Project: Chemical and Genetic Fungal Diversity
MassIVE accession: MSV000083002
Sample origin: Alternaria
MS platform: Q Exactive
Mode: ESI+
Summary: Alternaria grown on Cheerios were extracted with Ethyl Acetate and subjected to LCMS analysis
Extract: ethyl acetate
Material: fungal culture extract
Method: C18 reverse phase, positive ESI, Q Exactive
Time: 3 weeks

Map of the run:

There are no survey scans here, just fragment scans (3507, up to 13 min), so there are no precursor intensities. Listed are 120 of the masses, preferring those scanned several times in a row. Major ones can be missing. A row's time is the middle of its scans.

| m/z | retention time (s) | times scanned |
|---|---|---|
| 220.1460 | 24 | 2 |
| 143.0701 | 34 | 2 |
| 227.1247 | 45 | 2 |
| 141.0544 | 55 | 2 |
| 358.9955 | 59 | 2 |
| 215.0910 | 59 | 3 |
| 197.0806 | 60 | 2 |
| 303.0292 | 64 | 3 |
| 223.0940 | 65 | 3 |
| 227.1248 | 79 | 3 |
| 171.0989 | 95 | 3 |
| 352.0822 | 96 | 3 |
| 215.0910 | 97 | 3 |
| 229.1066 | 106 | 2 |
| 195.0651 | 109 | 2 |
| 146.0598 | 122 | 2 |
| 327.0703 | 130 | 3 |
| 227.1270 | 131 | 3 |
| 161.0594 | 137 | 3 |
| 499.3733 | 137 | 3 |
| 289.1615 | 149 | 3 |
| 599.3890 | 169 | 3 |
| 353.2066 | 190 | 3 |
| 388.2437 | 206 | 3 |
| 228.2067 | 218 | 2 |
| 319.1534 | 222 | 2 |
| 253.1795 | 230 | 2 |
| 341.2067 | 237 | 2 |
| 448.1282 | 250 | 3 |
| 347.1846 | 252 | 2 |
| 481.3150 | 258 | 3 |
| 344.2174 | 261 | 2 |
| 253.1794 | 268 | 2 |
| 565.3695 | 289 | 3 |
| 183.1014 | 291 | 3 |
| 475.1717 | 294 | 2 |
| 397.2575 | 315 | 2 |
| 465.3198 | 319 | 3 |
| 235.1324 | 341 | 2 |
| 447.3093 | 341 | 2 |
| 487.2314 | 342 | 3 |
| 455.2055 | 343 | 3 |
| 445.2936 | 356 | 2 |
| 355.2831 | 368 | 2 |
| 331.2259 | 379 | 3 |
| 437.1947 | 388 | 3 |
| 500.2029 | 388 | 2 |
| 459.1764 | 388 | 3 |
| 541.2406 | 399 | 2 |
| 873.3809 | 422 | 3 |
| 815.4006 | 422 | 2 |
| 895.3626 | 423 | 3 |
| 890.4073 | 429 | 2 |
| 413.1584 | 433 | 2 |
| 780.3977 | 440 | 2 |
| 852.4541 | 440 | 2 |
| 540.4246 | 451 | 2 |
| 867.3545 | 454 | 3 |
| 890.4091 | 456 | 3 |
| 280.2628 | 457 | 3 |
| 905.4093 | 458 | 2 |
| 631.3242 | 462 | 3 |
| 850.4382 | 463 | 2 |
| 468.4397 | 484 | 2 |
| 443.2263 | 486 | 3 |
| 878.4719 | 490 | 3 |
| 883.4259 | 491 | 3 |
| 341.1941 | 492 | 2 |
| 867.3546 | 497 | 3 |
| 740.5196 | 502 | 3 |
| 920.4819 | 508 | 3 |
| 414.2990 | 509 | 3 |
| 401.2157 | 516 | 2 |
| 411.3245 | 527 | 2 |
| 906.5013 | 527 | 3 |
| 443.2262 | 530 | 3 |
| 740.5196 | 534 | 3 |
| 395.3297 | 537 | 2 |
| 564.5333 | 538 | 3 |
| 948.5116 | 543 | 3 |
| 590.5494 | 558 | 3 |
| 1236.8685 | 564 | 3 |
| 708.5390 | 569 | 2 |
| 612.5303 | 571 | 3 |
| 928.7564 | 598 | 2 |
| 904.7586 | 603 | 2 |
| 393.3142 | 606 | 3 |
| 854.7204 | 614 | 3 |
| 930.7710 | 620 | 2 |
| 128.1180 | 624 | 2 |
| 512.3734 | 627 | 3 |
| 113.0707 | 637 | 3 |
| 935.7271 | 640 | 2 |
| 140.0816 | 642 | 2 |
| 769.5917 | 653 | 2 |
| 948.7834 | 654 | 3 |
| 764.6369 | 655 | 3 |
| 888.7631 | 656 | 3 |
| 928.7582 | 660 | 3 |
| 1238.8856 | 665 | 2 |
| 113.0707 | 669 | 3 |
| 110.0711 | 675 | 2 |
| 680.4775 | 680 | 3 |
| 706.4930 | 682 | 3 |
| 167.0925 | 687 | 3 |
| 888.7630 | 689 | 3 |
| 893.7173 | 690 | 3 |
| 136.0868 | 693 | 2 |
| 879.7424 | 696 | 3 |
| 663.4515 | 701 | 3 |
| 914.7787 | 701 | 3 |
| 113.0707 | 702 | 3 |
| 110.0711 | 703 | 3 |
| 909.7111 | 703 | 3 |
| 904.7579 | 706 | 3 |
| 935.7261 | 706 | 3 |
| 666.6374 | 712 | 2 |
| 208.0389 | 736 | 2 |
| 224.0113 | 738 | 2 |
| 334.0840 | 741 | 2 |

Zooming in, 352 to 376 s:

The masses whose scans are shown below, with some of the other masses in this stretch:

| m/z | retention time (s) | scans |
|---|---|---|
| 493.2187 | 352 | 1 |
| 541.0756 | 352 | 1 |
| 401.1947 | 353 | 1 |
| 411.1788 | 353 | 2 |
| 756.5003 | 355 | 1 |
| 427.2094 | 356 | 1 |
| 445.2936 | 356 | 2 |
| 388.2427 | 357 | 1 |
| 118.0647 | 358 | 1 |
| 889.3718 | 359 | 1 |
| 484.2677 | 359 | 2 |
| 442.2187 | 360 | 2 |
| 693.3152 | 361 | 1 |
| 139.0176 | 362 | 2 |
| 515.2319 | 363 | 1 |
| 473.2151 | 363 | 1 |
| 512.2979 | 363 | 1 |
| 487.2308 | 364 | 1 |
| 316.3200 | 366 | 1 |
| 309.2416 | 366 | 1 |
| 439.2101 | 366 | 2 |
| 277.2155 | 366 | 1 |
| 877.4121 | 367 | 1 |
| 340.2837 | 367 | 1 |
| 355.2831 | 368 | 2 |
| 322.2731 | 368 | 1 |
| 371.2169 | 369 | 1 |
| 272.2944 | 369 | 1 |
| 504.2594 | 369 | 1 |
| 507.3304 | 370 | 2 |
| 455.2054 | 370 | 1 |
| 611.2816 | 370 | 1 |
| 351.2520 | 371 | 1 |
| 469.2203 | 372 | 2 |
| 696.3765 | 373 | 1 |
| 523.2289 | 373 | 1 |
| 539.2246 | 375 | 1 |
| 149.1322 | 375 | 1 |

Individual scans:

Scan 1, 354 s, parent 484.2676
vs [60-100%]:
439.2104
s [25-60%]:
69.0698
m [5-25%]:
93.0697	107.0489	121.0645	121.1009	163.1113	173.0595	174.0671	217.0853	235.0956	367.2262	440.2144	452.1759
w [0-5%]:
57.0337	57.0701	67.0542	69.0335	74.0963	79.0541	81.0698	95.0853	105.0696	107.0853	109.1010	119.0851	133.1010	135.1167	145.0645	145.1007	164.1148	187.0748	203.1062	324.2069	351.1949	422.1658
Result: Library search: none. Formula candidates: C28H38NO6+ 0.40. Neutral losses: C2H7N to 439.2104. Small ions: 163.1113 C11H15O+, 121.1009 C9H13+, 121.0645 C8H9O+, 107.0489 C7H7O+, 93.0697 C7H9+, 69.0698 C5H9+.

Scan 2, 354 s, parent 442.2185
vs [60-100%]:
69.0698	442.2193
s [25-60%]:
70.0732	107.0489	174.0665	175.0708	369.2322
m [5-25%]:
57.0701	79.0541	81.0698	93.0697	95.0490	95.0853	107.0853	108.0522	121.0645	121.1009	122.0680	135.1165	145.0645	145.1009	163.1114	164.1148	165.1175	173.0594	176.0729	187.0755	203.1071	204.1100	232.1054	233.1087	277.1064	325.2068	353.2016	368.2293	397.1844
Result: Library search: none. No confident formula. Small ions: 163.1114 C11H15O+, 145.1009 C11H13+, 135.1165 C10H15+, 121.1009 C9H13+, 121.0645 C8H9O+, 107.0853 C8H11+, 107.0489 C7H7O+, 95.0853 C7H11+, 95.0490 C6H7O+, 93.0697 C7H9+, 81.0698 C6H9+, 79.0541 C6H7+, 69.0698 C5H9+, 57.0701 C4H9+.

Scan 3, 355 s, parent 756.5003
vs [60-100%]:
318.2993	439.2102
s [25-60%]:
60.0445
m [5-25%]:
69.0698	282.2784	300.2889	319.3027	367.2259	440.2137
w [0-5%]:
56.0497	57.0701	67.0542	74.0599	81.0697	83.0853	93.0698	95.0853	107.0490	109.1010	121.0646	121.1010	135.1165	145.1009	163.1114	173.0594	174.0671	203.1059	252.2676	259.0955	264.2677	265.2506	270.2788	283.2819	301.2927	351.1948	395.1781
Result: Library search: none. No confident formula. Small ions: 69.0698 C5H9+, 60.0445 C2H6NO+.

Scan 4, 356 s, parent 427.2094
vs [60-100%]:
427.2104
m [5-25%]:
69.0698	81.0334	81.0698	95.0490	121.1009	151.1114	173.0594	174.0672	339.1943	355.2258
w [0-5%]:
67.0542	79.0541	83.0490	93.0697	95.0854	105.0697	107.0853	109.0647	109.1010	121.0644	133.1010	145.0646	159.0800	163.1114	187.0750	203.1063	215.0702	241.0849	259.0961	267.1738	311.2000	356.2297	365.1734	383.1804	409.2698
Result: Likely formula C25H30O6 ([M+H]+, ion C25H31O6+).
Peaks: 67.0542 C5H7+; 69.0698 C5H9+; 79.0541 C6H7+; 81.0334 C5H5O+; 81.0698 C6H9+; 83.0490 C5H7O+; 93.0697 C7H9+; 95.0490 C6H7O+; 95.0854 C7H11+; 105.0697 C8H9+; 107.0853 C8H11+; 109.0647 C7H9O+; 109.1010 C8H13+; 121.0644 C8H9O+; 121.1009 C9H13+; 133.1010 C10H13+; 145.0646 C10H9O+; 151.1114 C10H15O+; 159.0800 C11H11O+; 163.1114 C11H15O+; 173.0594 C11H9O2+; 174.0672 C11H10O2+•; 187.0750 C12H11O2+; 203.1063 C13H15O2+; 215.0702 C13H11O3+; 241.0849 C15H13O3+ (C10H18O3 lost); 259.0961 C15H15O4+ (C10H16O2 lost); 267.1738 C19H23O+ (C6H8O5 lost); 311.2000 C21H27O2+ (C4H4O4 lost); 339.1943 C22H27O3+ (C3H4O3 lost); 355.2258 C23H31O3+ (C2O3 lost); 365.1734 C23H25O4+ (C2H6O2 lost); 427.2104 C25H31O6+ (precursor)
Ranked candidates for C25H30O6 [M+H]+: CCCCCC=CC=CC(=O)C1C(=O)OC2(C)C(=O)C=C3C=C(CC(C)O)OC=C3C12: 10%; other: 90%

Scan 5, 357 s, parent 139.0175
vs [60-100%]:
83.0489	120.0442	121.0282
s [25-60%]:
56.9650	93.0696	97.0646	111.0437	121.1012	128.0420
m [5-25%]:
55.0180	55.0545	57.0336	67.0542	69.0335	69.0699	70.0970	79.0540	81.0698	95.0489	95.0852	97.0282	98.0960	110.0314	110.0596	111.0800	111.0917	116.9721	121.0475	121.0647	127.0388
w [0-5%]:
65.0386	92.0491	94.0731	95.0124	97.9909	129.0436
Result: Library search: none. No confident formula. Small ions: 57.0336 C3H5O+, 55.0545 C4H7+.

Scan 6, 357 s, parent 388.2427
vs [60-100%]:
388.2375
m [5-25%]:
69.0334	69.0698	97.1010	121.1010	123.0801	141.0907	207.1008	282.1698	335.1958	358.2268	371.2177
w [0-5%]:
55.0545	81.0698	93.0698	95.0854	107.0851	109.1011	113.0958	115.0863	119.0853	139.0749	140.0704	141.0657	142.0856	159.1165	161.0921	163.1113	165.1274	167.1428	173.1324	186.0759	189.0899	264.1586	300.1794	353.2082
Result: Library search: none. No confident formula. Small ions: 173.1324 C13H17+, 167.1428 C11H19O+, 165.1274 C11H17O+, 163.1113 C11H15O+, 161.0921 C6H13N2O3+, 159.1165 C12H15+, 142.0856 C7H12NO2+, 141.0907 C8H13O2+, 141.0657 C6H9N2O2+, 140.0704 C7H10NO2+, 123.0801 C8H11O+, 121.1010 C9H13+, 119.0853 C9H11+, 115.0863 C5H11N2O+, 113.0958 C7H13O+, 109.1011 C8H13+, 107.0851 C8H11+, 97.1010 C7H13+, 95.0854 C7H11+, 93.0698 C7H9+, 81.0698 C6H9+, 69.0698 C5H9+, 69.0334 C4H5O+, 55.0545 C4H7+.

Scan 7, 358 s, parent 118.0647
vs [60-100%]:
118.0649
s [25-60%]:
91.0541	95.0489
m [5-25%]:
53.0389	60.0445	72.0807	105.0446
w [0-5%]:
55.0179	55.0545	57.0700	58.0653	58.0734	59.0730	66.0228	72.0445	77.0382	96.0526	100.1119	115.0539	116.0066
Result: Tentative composition C8H8N+.

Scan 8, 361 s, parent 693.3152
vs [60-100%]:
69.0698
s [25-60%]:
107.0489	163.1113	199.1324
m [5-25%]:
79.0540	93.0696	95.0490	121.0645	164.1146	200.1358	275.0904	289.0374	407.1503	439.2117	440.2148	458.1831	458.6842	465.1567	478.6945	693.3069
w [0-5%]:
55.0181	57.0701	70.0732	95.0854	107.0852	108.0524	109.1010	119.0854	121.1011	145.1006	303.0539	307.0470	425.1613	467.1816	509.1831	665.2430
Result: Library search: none. Formula candidates: C41H45N2O8+ 0.23. Small ions: 163.1113 C11H15O+, 121.0645 C8H9O+, 107.0489 C7H7O+, 95.0490 C6H7O+, 93.0696 C7H9+, 79.0540 C6H7+, 69.0698 C5H9+.

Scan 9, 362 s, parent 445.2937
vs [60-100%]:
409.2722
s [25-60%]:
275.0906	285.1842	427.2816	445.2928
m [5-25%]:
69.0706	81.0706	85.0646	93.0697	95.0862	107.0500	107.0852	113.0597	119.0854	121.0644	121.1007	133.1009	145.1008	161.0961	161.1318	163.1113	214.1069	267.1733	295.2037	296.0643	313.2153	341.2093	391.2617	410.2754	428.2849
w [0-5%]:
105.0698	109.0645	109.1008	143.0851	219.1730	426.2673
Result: Likely formula C27H40O5 ([M+H]+, ion C27H41O5+).
Peaks: 69.0706 C5H9+; 81.0706 C6H9+; 85.0646 C5H9O+; 93.0697 C7H9+; 95.0862 C7H11+; 105.0698 C8H9+; 107.0852 C8H11+; 109.0645 C7H9O+; 109.1008 C8H13+; 113.0597 C6H9O2+; 119.0854 C9H11+; 121.0644 C8H9O+; 121.1007 C9H13+; 133.1009 C10H13+; 143.0851 C11H11+; 145.1008 C11H13+; 161.0961 C11H13O+; 161.1318 C12H17+; 163.1113 C11H15O+; 219.1730 C15H23O+; 267.1733 C19H23O+ (C8H18O4 lost); 275.0906 C15H15O5+ (C12H26 lost); 285.1842 C19H25O2+ (C8H16O3 lost); 313.2153 C21H29O2+ (C6H12O3 lost); 341.2093 C22H29O3+ (C5H12O2 lost); 391.2617 C27H35O2+ (3 H2O lost); 409.2722 C27H37O3+ (2 H2O lost); 445.2928 C27H41O5+ (precursor)

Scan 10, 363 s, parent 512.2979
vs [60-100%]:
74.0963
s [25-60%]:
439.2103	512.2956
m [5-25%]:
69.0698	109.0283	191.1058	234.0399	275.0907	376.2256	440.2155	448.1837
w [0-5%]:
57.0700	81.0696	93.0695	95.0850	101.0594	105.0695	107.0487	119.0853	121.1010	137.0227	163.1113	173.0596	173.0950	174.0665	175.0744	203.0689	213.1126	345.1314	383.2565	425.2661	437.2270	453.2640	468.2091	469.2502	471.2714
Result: Tentative composition C30H42NO6+. This scan alone may not settle the call.
Peaks: 69.0698 C5H9+; 74.0963 C4H12N+; 107.0487 C7H7O+; 109.0283 C6H5O2+; 163.1113 C11H15O+; 191.1058 C12H15O2+; 234.0399 C11H8NO5+; 275.0907 C15H15O5+; 376.2256 C25H30NO2+ (C5H12O4 lost); 439.2103 C26H31O6+ (C4H11N lost); 512.2956 C30H42NO6+ (precursor)

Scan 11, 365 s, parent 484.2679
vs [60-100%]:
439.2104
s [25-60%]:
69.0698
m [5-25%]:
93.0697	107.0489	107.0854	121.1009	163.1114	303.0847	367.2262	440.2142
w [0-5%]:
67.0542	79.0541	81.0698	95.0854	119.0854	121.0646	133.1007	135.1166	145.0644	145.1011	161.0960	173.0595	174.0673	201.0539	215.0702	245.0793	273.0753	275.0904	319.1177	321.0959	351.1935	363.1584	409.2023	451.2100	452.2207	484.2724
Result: Tentative composition C26H39NNaO6+. This scan alone may not settle the call.

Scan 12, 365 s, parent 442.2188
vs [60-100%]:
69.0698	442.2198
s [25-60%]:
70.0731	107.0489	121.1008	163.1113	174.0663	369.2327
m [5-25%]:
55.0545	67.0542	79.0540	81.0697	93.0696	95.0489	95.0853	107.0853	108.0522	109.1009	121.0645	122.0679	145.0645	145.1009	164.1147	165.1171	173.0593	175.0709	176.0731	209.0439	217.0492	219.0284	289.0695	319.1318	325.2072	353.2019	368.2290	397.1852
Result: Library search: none. No confident formula. Small ions: 163.1113 C11H15O+, 145.1009 C11H13+, 121.1008 C9H13+, 121.0645 C8H9O+, 109.1009 C8H13+, 107.0853 C8H11+, 107.0489 C7H7O+, 95.0853 C7H11+, 95.0489 C6H7O+, 93.0696 C7H9+, 81.0697 C6H9+, 79.0540 C6H7+, 69.0698 C5H9+, 67.0542 C5H7+, 55.0545 C4H7+.

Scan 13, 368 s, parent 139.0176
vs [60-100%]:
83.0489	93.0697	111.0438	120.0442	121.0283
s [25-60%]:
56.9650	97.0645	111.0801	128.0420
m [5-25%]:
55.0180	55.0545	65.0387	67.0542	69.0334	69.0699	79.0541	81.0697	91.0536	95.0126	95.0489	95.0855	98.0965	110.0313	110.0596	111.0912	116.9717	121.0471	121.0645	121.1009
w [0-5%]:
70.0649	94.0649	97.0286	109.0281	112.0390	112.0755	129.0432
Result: Probably not a sample metabolite as such: calcium adduct ion, CaC4H7N2O+. This scan alone may not settle the call.

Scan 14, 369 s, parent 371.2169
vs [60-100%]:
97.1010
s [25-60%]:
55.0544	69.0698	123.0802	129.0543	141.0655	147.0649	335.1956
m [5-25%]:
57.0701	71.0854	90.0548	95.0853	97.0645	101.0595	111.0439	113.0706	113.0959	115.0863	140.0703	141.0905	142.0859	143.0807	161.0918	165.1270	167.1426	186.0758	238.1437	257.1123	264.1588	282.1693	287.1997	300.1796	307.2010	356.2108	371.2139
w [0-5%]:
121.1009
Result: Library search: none. Formula candidates: C18H31N2O6+ 0.76. The first would be C18H30N2O6 as [M+H]+. If C18H31N2O6+: fragment formulas: 335.1956 C18H27N2O4+, 307.2010 C17H27N2O3+, 300.1796 C15H26NO5+, 282.1693 C15H24NO4+, 264.1588 C15H22NO3+, 257.1123 C11H17N2O5+, 238.1437 C13H20NO3+, 186.0758 C8H12NO4+, 167.1426 C11H19O+, 165.1270 C11H17O+, 161.0918 C6H13N2O3+, 147.0649 C6H11O4+, 143.0807 C6H11N2O2+, 142.0859 C7H12NO2+, 141.0905 C8H13O2+, 141.0655 C6H9N2O2+, 140.0703 C7H10NO2+, 129.0543 C6H9O3+, 123.0802 C8H11O+, 121.1009 C9H13+, 115.0863 C5H11N2O+, 113.0959 C7H13O+, 113.0706 C5H9N2O+, 111.0439 C6H7O2+, 101.0595 C5H9O2+, 97.1010 C7H13+, 97.0645 C6H9O+, 95.0853 C7H11+, 90.0548 C3H8NO2+, 71.0854 C5H11+, 69.0698 C5H9+, 57.0701 C4H9+, 55.0544 C4H7+. Neutral losses: 2 H2O to 335.1956.

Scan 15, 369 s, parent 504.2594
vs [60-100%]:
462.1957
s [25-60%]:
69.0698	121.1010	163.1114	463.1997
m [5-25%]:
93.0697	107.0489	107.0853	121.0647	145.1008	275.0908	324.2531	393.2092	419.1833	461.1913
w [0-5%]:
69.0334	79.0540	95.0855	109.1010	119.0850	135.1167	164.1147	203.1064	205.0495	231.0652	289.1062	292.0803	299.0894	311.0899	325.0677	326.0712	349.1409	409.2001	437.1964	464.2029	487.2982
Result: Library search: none. No confident formula. Small ions: 163.1114 C11H15O+, 145.1008 C11H13+, 121.1010 C9H13+, 121.0647 C8H9O+, 107.0853 C8H11+, 107.0489 C7H7O+, 93.0697 C7H9+, 69.0698 C5H9+.

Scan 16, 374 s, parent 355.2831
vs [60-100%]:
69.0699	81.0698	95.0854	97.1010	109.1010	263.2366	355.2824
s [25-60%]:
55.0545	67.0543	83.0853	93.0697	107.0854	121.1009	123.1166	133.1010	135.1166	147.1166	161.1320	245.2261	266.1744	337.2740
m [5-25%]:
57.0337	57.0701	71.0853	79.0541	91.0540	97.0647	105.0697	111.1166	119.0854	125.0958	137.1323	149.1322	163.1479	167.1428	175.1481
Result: Likely formula C21H38O4 ([M+H]+, ion C21H39O4+).
Peaks: 55.0545 C4H7+; 57.0337 C3H5O+; 57.0701 C4H9+; 67.0543 C5H7+; 69.0699 C5H9+; 71.0853 C5H11+; 79.0541 C6H7+; 81.0698 C6H9+; 83.0853 C6H11+; 91.0540 C7H7+; 93.0697 C7H9+; 95.0854 C7H11+; 97.0647 C6H9O+; 97.1010 C7H13+; 105.0697 C8H9+; 107.0854 C8H11+; 109.1010 C8H13+; 111.1166 C8H15+; 119.0854 C9H11+; 121.1009 C9H13+; 123.1166 C9H15+; 125.0958 C8H13O+; 133.1010 C10H13+; 135.1166 C10H15+; 137.1323 C10H17+; 147.1166 C11H15+; 149.1322 C11H17+; 161.1320 C12H17+; 163.1479 C12H19+ (C9H20O4 lost); 167.1428 C11H19O+ (C10H20O3 lost); 175.1481 C13H19+; 245.2261 C18H29+; 263.2366 C18H31O+ (C3H8O3 lost); 337.2740 C21H37O3+ (H2O lost); 355.2824 C21H39O4+ (precursor)

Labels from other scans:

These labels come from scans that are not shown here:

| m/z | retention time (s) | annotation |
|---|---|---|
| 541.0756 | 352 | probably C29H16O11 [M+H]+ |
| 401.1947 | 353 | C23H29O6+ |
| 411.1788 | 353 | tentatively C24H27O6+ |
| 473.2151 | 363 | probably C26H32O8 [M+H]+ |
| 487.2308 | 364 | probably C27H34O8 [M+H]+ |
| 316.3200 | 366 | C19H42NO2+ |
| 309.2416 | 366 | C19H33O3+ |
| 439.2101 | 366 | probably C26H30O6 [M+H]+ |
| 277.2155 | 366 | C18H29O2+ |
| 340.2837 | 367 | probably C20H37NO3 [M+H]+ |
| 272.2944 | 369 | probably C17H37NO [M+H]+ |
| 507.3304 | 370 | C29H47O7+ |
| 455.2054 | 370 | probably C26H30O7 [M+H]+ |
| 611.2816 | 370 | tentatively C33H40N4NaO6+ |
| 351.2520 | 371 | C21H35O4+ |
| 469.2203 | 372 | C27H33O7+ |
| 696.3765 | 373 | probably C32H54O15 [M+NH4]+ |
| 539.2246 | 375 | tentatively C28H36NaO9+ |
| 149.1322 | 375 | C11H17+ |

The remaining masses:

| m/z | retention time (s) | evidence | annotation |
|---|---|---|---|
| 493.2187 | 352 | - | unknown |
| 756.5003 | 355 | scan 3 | unknown |
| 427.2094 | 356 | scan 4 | probably C25H30O6 [M+H]+ |
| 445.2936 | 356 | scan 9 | probably C27H40O5 [M+H]+ |
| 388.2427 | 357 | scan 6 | unknown |
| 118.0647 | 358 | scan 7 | tentatively C8H8N+ |
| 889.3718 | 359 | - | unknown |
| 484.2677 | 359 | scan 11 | tentatively C26H39NNaO6+ |
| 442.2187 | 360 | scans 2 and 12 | unknown |
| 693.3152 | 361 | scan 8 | unknown |
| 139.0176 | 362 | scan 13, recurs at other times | probably a calcium adduct ion (perhaps background, or a peak's tail) |
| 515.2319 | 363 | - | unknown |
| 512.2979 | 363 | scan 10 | tentatively C30H42NO6+ |
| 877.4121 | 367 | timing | probably [2M+H]+ of the molecule that gives 439.2101 (C26H30O6) |
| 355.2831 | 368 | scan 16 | probably C21H38O4 [M+H]+ |
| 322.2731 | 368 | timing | probably [M+H-H2O]+ of the molecule that gives 340.2837 (C20H37NO3) |
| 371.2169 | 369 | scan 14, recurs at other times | unknown (perhaps background, or a peak's tail) |
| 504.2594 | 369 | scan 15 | unknown |
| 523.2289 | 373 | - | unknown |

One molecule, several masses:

- At 366 s, 2 masses probably come from one molecule, C26H30O6: 439.2101 [M+H]+ and 877.4121 [2M+H]+.
- At 367 s, 2 masses probably come from one molecule, C20H37NO3: 340.2837 [M+H]+ and 322.2731 [M+H-H2O]+.